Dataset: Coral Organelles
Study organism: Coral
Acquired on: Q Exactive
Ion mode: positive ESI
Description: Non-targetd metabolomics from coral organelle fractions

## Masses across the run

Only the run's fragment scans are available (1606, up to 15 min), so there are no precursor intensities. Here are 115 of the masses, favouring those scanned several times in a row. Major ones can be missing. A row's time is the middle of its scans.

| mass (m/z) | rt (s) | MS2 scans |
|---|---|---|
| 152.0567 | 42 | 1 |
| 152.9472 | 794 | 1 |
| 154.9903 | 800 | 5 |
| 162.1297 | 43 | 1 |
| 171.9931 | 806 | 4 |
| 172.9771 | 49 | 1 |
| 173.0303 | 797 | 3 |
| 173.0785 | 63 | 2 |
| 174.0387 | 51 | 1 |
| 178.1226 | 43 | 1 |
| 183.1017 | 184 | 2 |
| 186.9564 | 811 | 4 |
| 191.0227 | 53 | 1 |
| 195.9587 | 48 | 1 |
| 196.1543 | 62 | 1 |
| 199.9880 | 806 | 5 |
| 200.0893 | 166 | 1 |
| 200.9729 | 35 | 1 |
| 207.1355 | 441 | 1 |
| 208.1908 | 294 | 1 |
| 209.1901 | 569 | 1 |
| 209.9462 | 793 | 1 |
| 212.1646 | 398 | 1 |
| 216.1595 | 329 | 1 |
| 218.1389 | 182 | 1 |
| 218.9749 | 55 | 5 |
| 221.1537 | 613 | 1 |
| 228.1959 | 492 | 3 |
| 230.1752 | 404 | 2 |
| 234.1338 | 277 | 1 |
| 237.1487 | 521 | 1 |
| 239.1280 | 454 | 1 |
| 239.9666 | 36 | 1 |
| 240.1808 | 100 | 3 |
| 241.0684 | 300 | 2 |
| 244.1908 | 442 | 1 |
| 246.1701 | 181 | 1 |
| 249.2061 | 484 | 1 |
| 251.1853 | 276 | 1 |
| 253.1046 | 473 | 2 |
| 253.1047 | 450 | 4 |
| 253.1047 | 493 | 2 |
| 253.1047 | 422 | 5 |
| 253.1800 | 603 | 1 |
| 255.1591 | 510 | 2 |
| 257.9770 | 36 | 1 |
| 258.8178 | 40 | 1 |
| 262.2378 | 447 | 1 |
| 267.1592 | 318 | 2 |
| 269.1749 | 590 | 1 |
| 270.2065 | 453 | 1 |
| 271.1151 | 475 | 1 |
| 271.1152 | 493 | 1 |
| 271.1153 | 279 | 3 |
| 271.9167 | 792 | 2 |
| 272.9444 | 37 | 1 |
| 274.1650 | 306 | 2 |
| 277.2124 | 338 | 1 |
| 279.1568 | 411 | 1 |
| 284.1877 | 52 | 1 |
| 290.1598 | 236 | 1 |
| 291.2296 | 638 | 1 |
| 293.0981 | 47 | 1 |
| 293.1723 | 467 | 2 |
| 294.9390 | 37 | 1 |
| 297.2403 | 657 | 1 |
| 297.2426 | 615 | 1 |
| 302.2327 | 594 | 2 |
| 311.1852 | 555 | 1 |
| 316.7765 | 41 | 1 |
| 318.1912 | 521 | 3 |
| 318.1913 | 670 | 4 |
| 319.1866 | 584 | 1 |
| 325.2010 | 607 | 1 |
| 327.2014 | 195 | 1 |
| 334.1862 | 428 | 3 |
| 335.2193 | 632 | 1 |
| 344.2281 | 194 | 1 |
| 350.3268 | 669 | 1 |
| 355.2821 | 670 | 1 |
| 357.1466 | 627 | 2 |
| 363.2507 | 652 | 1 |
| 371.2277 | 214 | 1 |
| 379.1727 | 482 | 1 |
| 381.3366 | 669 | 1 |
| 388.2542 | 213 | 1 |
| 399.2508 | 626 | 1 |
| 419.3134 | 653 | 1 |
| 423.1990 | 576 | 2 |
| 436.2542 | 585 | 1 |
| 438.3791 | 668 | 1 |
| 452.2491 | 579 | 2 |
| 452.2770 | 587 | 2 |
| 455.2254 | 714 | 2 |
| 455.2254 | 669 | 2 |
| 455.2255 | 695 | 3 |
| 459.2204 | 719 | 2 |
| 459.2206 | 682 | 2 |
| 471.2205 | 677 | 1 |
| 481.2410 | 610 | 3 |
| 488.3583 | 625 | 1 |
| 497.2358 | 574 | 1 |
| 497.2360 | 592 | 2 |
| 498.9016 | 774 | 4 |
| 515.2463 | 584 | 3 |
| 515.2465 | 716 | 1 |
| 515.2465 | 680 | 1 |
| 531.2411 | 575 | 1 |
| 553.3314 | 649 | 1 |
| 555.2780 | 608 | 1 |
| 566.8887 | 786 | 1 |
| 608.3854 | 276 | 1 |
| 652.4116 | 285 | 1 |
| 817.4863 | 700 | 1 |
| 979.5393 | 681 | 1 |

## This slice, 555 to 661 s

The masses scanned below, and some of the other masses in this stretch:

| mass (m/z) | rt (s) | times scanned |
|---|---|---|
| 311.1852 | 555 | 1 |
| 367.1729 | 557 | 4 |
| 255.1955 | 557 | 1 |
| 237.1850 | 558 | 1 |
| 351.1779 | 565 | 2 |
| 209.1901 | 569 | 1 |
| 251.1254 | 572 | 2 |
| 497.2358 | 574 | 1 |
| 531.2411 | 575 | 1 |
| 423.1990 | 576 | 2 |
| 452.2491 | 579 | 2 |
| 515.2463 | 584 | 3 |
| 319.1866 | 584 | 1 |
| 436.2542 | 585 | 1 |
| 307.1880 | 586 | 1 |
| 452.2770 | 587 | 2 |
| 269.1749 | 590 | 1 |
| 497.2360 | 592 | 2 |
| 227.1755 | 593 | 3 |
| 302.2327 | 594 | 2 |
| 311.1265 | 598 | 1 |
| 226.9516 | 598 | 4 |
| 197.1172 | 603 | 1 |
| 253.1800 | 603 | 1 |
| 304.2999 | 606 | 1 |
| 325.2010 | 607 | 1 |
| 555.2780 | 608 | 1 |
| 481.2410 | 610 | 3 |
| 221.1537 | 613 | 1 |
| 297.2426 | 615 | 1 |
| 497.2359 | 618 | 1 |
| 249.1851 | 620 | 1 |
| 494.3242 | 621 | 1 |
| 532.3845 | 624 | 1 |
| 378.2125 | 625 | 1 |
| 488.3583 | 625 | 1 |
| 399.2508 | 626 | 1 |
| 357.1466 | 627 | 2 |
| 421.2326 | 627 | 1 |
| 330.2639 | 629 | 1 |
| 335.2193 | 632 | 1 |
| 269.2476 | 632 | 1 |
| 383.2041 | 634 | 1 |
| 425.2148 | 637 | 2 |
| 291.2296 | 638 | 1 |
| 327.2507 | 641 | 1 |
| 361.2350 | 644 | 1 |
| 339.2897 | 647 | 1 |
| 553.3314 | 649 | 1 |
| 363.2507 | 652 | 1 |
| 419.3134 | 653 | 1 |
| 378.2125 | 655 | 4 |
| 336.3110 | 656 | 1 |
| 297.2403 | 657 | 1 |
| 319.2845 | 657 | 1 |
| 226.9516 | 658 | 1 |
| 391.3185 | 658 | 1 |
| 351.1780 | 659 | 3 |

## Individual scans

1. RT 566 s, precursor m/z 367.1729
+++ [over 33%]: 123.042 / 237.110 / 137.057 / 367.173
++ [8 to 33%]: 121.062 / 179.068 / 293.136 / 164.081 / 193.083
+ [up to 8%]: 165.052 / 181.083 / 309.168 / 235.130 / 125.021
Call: Likely formula C17H28O7 ([M+Na]+, ion C17H28NaO7+). Confidence 0.84.
Fragment ions:
121.062 = C6H10NaO+
125.021 = C4H6NaO3+
165.052 = C7H10NaO3+
181.083 = C8H14NaO3+
193.083 = C9H14NaO3+
235.130 = C12H20NaO3+
237.110 = C11H18NaO4+
293.136 = C14H22NaO5+ (C3H6O2 lost)
309.168 = C15H26NaO5+ (C2H2O2 lost)
367.173 = C17H28NaO7+ (precursor)

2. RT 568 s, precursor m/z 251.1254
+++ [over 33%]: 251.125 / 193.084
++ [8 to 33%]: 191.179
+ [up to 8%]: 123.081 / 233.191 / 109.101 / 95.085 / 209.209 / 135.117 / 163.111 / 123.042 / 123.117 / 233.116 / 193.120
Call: Tentative composition C12H20NaO4+. Confidence 0.83.
Fragment ions:
109.101 = C8H13+
193.084 = C9H14NaO3+ (C3H6O lost)
251.125 = C12H20NaO4+ (precursor)

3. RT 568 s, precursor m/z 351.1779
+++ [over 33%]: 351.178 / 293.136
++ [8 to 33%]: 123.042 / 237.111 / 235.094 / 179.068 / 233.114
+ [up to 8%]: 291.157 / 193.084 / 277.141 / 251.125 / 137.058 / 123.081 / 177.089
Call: Likely formula C17H28O6 ([M+Na]+, ion C17H28NaO6+). Confidence 0.86.
Fragment ions:
177.089 = C9H14NaO2+
193.084 = C9H14NaO3+
233.114 = C12H18NaO3+
235.094 = C11H16NaO4+
237.111 = C11H18NaO4+
251.125 = C12H20NaO4+
277.141 = C14H22NaO4+ (C3H6O2 lost)
291.157 = C15H24NaO4+ (C2H4O2 lost)
293.136 = C14H22NaO5+ (C3H6O lost)
351.178 = C17H28NaO6+ (precursor)

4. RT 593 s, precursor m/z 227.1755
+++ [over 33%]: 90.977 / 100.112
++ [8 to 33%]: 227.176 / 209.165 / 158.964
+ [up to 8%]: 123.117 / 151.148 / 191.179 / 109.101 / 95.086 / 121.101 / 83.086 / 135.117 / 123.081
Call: Tentative composition C12H23N2O2+. The call may need more than this one scan. Much of the strong signal is not assigned to this ion.

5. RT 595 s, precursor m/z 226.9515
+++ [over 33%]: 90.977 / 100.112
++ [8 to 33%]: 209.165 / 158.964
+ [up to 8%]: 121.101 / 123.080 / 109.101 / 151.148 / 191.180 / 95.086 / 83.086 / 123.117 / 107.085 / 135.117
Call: Reads as salt cluster ion. Confidence 0.97.

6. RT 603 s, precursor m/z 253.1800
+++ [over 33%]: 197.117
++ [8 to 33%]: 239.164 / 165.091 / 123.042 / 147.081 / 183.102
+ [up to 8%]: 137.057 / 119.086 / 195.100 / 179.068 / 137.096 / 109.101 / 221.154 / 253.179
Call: Likely formula C15H24O3 ([M+H]+, ion C15H25O3+). Confidence 0.89.
Fragment ions:
119.086 = C9H11+
137.096 = C9H13O+
165.091 = C10H13O2+ (C5H12O lost)
183.102 = C10H15O3+ (C5H10 lost)
197.117 = C11H17O3+ (C4H8 lost)
239.164 = C14H23O3+ (CH2 lost)
253.179 = C15H25O3+ (precursor)

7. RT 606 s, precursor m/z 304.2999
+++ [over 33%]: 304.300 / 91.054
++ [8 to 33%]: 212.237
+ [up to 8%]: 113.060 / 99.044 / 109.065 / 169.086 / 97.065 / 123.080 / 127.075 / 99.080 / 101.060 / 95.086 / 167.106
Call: Benzododecinium, CCCCCCCCCCCC[N+](C)(C)Cc1ccccc1 or a close isomer (C21H38N, [M]+). Confidence 0.90. Likely class: Benzene and substituted derivatives. This scan alone may not settle the call.
Fragment ions:
91.054 = C7H7+
212.237 = C14H30N+ (C7H8 lost)
304.300 = C21H38N+ (precursor)

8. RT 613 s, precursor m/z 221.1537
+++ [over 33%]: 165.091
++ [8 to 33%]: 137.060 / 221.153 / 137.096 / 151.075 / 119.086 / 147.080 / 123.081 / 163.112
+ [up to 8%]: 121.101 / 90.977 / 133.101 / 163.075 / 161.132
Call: Tentatively 2,6-Di-tert-butyl-1,4-benzoquinone, CC(C)(C)C1=CC(=O)C=C(C(C)(C)C)C1=O (C14H20O2, [M+H]+). Confidence 0.63.
Ranked candidates for C14H20O2 [M+H]+:
0.63 2,6-Di-tert-butyl-1,4-benzoquinone, CC(C)(C)C1=CC(=O)C=C(C(C)(C)C)C1=O
0.07 CC(C)(C)C1=CC(=O)C(C(C)(C)C)=CC1=O
0.06 2,2,5,7,8-Pentamethyl-6-chromanol, Cc1c(C)c2c(c(C)c1O)CCC(C)(C)O2
0.04 2,6-di(butan-2-yl)cyclohexa-2,5-diene-1,4-dione, CCC(C)C1=CC(=O)C=C(C(C)CC)C1=O
0.20 something else
Fragment ions:
119.086 = C9H11+
121.101 = C9H13+
133.101 = C10H13+ (C4H8O2 lost)
137.096 = C9H13O+ (C5H8O lost)
147.080 = C10H11O+ (C4H10O lost)
151.075 = C9H11O2+ (C5H10 lost)
161.132 = C12H17+ (C2H4O2 lost)
163.075 = C10H11O2+ (C4H10 lost)
163.112 = C11H15O+ (C3H6O lost)
165.091 = C10H13O2+ (C4H8 lost)
221.153 = C14H21O2+ (precursor)

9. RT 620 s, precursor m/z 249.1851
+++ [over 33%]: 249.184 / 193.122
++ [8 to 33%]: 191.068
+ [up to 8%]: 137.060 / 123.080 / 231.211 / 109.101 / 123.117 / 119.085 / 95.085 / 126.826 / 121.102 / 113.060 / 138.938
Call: Likely formula C16H24O2 ([M+H]+, ion C16H25O2+). Confidence 0.89.
Ranked candidates for C16H24O2 [M+H]+:
0.30 3',5'-Bis(tert-butyl)-4'-hydroxyacetophenone, CC(=O)c1cc(C(C)(C)C)c(O)c(C(C)(C)C)c1
0.70 something else
Fragment ions:
95.085 = C7H11+
109.101 = C8H13+
119.085 = C9H11+
123.117 = C9H15+
193.122 = C12H17O2+ (C4H8 lost)
249.184 = C16H25O2+ (precursor)

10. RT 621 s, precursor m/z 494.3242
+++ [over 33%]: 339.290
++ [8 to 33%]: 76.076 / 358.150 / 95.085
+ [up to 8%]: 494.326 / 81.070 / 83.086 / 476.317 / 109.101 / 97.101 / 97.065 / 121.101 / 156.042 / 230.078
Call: Likely formula C24H48NO7P ([M+H]+, ion C24H49NO7P+). Confidence 0.97. Likely class: Glycerophospholipids.
Ranked candidates for C24H48NO7P [M+H]+:
0.14 CCCCCCCCC=CCCCCCCCC(=O)OCC(O)COP(=O)(O)OCCNC (in silico)
0.08 CCCCCCCCC=CCCCCCCCC(=O)OC(CO)COP(=O)(O)OCCNC (in silico)
0.78 something else
Fragment ions:
76.076 = C3H10NO+
81.070 = C6H9+
83.086 = C6H11+
95.085 = C7H11+
97.101 = C7H13+
109.101 = C8H13+
339.290 = C21H39O3+
494.326 = C24H49NO7P+ (precursor)

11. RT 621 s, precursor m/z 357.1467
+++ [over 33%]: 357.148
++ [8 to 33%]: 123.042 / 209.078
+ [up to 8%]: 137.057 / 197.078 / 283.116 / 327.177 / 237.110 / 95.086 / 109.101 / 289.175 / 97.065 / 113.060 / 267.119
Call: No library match. Formula: undetermined. Fragments with one fitting formula: 113.060 C6H9O2+, 109.101 C8H13+, 97.065 C6H9O+, 95.086 C7H11+.

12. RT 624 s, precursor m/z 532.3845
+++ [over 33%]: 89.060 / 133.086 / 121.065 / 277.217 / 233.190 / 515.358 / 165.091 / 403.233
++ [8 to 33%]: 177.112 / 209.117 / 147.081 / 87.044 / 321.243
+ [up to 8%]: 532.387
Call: Likely CC(C)(C)CC(C)(C)c1ccc(OCCOCCOCCOCCOCCOCCOCCO)cc1 (C28H50O8, [M+NH4]+). Confidence 0.74. Likely class: Benzene and substituted derivatives.
Ranked candidates for C28H50O8 [M+NH4]+:
0.74 CC(C)(C)CC(C)(C)c1ccc(OCCOCCOCCOCCOCCOCCOCCO)cc1
0.26 something else
Fragment ions:
87.044 = C4H7O2+
121.065 = C8H9O+
147.081 = C10H11O+
165.091 = C10H13O2+
209.117 = C12H17O3+
233.190 = C16H25O+
277.217 = C18H29O2+
403.233 = C20H35O8+
515.358 = C28H51O8+ (NH3 lost)
532.387 = C28H54NO8+ (precursor)

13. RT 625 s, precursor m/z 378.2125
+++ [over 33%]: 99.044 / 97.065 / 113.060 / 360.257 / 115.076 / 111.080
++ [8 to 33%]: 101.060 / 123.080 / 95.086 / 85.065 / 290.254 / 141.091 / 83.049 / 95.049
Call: Tentative composition C17H32NO8+. Confidence 0.60.
Fragment ions:
83.049 = C5H7O+
85.065 = C5H9O+
95.049 = C6H7O+
95.086 = C7H11+
97.065 = C6H9O+
99.044 = C5H7O2+
101.060 = C5H9O2+
111.080 = C7H11O+
113.060 = C6H9O2+
115.076 = C6H11O2+
141.091 = C8H13O2+

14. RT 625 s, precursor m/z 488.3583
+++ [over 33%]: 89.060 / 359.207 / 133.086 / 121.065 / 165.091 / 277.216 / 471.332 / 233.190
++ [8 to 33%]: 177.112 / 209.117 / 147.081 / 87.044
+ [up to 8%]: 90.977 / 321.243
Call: Likely CC(C)(C)CC(C)(C)c1ccc(OCCOCCOCCOCCOCCOCCO)cc1 (C26H46O7, [M+NH4]+). Confidence 0.77. Likely class: Benzene and substituted derivatives.
Ranked candidates for C26H46O7 [M+NH4]+:
0.77 CC(C)(C)CC(C)(C)c1ccc(OCCOCCOCCOCCOCCOCCO)cc1
0.23 something else
Fragment ions:
87.044 = C4H7O2+
121.065 = C8H9O+
147.081 = C10H11O+
165.091 = C10H13O2+
209.117 = C12H17O3+
233.190 = C16H25O+
359.207 = C18H31O7+
471.332 = C26H47O7+ (NH3 lost)

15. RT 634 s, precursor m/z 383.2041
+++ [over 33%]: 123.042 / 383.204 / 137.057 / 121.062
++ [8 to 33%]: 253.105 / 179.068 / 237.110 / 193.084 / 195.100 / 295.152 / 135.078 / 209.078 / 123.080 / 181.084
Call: Likely formula C18H32O7 ([M+Na]+, ion C18H32NaO7+). Confidence 0.81.
Fragment ions:
121.062 = C6H10NaO+
135.078 = C7H12NaO+
181.084 = C8H14NaO3+
193.084 = C9H14NaO3+
195.100 = C9H16NaO3+
209.078 = C9H14NaO4+
237.110 = C11H18NaO4+
253.105 = C11H18NaO5+
295.152 = C14H24NaO5+ (C4H8O2 lost)
383.204 = C18H32NaO7+ (precursor)

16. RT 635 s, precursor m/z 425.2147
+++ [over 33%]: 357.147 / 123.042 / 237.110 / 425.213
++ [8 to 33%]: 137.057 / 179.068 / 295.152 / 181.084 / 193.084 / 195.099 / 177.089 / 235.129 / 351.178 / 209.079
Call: Likely formula C20H34O8 ([M+Na]+, ion C20H34NaO8+). Confidence 0.72.
Fragment ions:
177.089 = C9H14NaO2+
181.084 = C8H14NaO3+
193.084 = C9H14NaO3+
195.099 = C9H16NaO3+
209.079 = C9H14NaO4+
237.110 = C11H18NaO4+
295.152 = C14H24NaO5+
351.178 = C17H28NaO6+ (C3H6O2 lost)
425.213 = C20H34NaO8+ (precursor)

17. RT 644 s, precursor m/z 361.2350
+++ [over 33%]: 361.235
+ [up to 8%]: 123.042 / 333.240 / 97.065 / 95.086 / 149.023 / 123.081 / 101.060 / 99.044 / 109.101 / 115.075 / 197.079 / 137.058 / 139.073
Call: Tentative composition C20H34NaO4+. Confidence 0.64.
Fragment ions:
95.086 = C7H11+
97.065 = C6H9O+
99.044 = C5H7O2+
101.060 = C5H9O2+
109.101 = C8H13+
115.075 = C6H11O2+
139.073 = C6H12NaO2+
197.079 = C8H14NaO4+
333.240 = C19H34NaO3+ (CO lost)
361.235 = C20H34NaO4+ (precursor)

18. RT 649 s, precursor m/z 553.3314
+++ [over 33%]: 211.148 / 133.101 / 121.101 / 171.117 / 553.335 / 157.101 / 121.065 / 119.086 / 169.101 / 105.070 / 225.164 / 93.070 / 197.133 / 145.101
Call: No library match. Ranked ion formulas (unconfirmed): C37H45O4+, score 0.78. The first would be C37H44O4 as [M+H]+. If C37H45O4+: assigned ions: 225.164 C17H21+, 211.148 C16H19+, 197.133 C15H17+, 171.117 C13H15+, 169.101 C13H13+, 157.101 C12H13+, 145.101 C11H13+, 133.101 C10H13+, 121.101 C9H13+, 121.065 C8H9O+, 119.086 C9H11+, 105.070 C8H9+, 93.070 C7H9+.

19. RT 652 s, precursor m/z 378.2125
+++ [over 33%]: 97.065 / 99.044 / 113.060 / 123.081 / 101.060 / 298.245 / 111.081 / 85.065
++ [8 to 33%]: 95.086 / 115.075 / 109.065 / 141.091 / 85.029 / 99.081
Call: Tentative composition C17H32NO8+. Confidence 0.81.
Fragment ions:
85.029 = C4H5O2+
85.065 = C5H9O+
95.086 = C7H11+
97.065 = C6H9O+
99.044 = C5H7O2+
99.081 = C6H11O+
101.060 = C5H9O2+
109.065 = C7H9O+
111.081 = C7H11O+
113.060 = C6H9O2+
115.075 = C6H11O2+
141.091 = C8H13O2+

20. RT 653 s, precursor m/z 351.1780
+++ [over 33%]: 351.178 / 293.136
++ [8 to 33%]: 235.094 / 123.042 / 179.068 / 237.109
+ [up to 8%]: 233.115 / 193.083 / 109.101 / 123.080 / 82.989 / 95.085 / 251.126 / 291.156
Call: Likely formula C17H28O6 ([M+Na]+, ion C17H28NaO6+). Confidence 0.85.
Fragment ions:
95.085 = C7H11+
109.101 = C8H13+
193.083 = C9H14NaO3+
233.115 = C12H18NaO3+
235.094 = C11H16NaO4+
237.109 = C11H18NaO4+
251.126 = C12H20NaO4+
291.156 = C15H24NaO4+ (C2H4O2 lost)
293.136 = C14H22NaO5+ (C3H6O lost)
351.178 = C17H28NaO6+ (precursor)

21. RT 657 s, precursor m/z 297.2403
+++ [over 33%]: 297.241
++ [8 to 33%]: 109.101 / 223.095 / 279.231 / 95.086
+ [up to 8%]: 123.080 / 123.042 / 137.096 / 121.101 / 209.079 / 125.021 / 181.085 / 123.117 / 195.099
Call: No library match. Formula: undetermined. Fragments with one fitting formula: 137.096 C9H13O+, 95.086 C7H11+.

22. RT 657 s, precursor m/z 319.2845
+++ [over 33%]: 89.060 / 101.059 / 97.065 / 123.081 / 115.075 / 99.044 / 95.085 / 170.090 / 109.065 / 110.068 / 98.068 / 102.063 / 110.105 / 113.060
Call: Tentatively Triethylene Glycol Monododecyl Ether, CCCCCCCCCCCCOCCOCCOCCO or a related isomer (C18H38O4, [M+H]+). Confidence 0.54.
Fragment ions:
95.085 = C7H11+
97.065 = C6H9O+
99.044 = C5H7O2+
101.059 = C5H9O2+
109.065 = C7H9O+
113.060 = C6H9O2+
115.075 = C6H11O2+

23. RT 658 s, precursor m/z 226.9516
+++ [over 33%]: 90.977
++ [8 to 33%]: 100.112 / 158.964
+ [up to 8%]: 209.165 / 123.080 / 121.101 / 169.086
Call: Reads as salt cluster ion. Confidence 0.80.

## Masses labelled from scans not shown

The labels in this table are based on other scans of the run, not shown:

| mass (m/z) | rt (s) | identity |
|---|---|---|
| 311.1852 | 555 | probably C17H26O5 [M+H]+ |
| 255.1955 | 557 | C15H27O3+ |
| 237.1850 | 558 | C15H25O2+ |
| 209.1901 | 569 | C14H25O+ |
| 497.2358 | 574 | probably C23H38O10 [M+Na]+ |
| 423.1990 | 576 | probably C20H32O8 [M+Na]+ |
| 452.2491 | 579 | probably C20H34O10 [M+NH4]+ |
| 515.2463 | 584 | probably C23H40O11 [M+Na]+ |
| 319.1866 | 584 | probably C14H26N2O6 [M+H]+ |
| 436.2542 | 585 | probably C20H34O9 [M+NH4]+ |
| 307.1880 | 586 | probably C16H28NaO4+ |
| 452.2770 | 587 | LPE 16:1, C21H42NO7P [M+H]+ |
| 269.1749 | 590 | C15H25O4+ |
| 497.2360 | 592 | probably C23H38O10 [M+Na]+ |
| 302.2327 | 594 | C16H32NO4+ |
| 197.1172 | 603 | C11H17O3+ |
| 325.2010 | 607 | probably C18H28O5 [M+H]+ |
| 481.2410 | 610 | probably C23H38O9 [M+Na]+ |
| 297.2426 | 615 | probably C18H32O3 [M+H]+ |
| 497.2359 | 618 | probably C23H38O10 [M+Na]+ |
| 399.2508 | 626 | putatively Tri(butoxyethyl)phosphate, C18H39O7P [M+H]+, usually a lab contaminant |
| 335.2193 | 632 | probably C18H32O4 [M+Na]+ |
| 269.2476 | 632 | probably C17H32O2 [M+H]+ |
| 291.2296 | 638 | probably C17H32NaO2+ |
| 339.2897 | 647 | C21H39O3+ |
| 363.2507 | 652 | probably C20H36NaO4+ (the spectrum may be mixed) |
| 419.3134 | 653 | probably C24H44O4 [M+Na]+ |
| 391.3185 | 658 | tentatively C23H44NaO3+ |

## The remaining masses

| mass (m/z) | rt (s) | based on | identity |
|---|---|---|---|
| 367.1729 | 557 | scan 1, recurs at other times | probably C17H28O7 [M+Na]+ (perhaps background, or a peak's tail) |
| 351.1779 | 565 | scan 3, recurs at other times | probably C17H28O6 [M+Na]+ (perhaps background, or a peak's tail) |
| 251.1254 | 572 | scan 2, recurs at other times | tentatively C12H20NaO4+ (perhaps background, or a peak's tail) |
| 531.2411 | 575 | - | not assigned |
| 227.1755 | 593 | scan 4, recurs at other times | tentatively C12H23N2O2+ (the spectrum may be mixed) (perhaps background, or a peak's tail) |
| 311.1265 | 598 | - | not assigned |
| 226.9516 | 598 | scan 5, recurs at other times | probably a salt cluster ion (perhaps background, or a peak's tail) |
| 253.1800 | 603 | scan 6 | probably C15H24O3 [M+H]+ |
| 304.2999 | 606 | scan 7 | likely Benzododecinium or an isomer, C21H38N [M]+, usually a lab contaminant |
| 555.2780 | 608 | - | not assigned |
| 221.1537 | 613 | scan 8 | tentatively 2,6-Di-tert-butyl-1,4-benzoquinone, C14H20O2 [M+H]+, usually a lab contaminant |
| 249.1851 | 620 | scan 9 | probably C16H24O2 [M+H]+ |
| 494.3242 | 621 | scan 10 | probably C24H48NO7P [M+H]+ |
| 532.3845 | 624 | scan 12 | likely CC(C)(C)CC(C)(C)c1ccc(OCCOCCOCCOCCOCCOCCOCCO)cc1, C28H50O8 [M+NH4]+, usually a lab contaminant |
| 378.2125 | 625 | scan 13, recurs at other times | tentatively C17H32NO8+ (perhaps background, or a peak's tail) |
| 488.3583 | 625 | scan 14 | likely CC(C)(C)CC(C)(C)c1ccc(OCCOCCOCCOCCOCCOCCO)cc1, C26H46O7 [M+NH4]+, usually a lab contaminant |
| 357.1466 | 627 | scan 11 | not assigned |
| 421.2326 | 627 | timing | probably [M+Na]+ of the molecule that gives 399.2508 (putatively Tri(butoxyethyl)phosphate), usually a lab contaminant |
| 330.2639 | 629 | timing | probably [M+NH4]+ of the molecule that gives 335.2193 (C18H32O4) |
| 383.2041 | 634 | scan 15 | probably C18H32O7 [M+Na]+ |
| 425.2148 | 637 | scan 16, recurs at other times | probably C20H34O8 [M+Na]+ (perhaps background, or a peak's tail) |
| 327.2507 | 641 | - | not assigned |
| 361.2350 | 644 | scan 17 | tentatively C20H34NaO4+ |
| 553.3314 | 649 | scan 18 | not assigned |
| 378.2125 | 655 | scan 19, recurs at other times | tentatively C17H32NO8+ (perhaps background, or a peak's tail) |
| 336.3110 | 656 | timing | probably [M+NH4]+ of the molecule that gives 319.2845 (tentatively Triethylene Glycol Monododecyl Ether or an isomer), usually a lab contaminant |
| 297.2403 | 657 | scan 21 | not assigned |
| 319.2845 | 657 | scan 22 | tentatively Triethylene Glycol Monododecyl Ether or an isomer, C18H38O4 [M+H]+, usually a lab contaminant |
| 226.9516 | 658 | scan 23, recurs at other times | probably a salt cluster ion (perhaps background, or a peak's tail) |
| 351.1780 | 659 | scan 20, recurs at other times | probably C17H28O6 [M+Na]+ (perhaps background, or a peak's tail) |

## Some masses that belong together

- At 626 s, 2 masses probably come from one molecule, putatively Tri(butoxyethyl)phosphate (C18H39O7P), usually a lab contaminant: 399.2508 [M+H]+ and 421.2326 [M+Na]+.
- At 632 s, 2 masses probably come from one molecule, C18H32O4: 335.2193 [M+Na]+ and 330.2639 [M+NH4]+.
- At 657 s, 2 masses probably come from one molecule, tentatively Triethylene Glycol Monododecyl Ether or an isomer (C18H38O4), usually a lab contaminant: 319.2845 [M+H]+ and 336.3110 [M+NH4]+.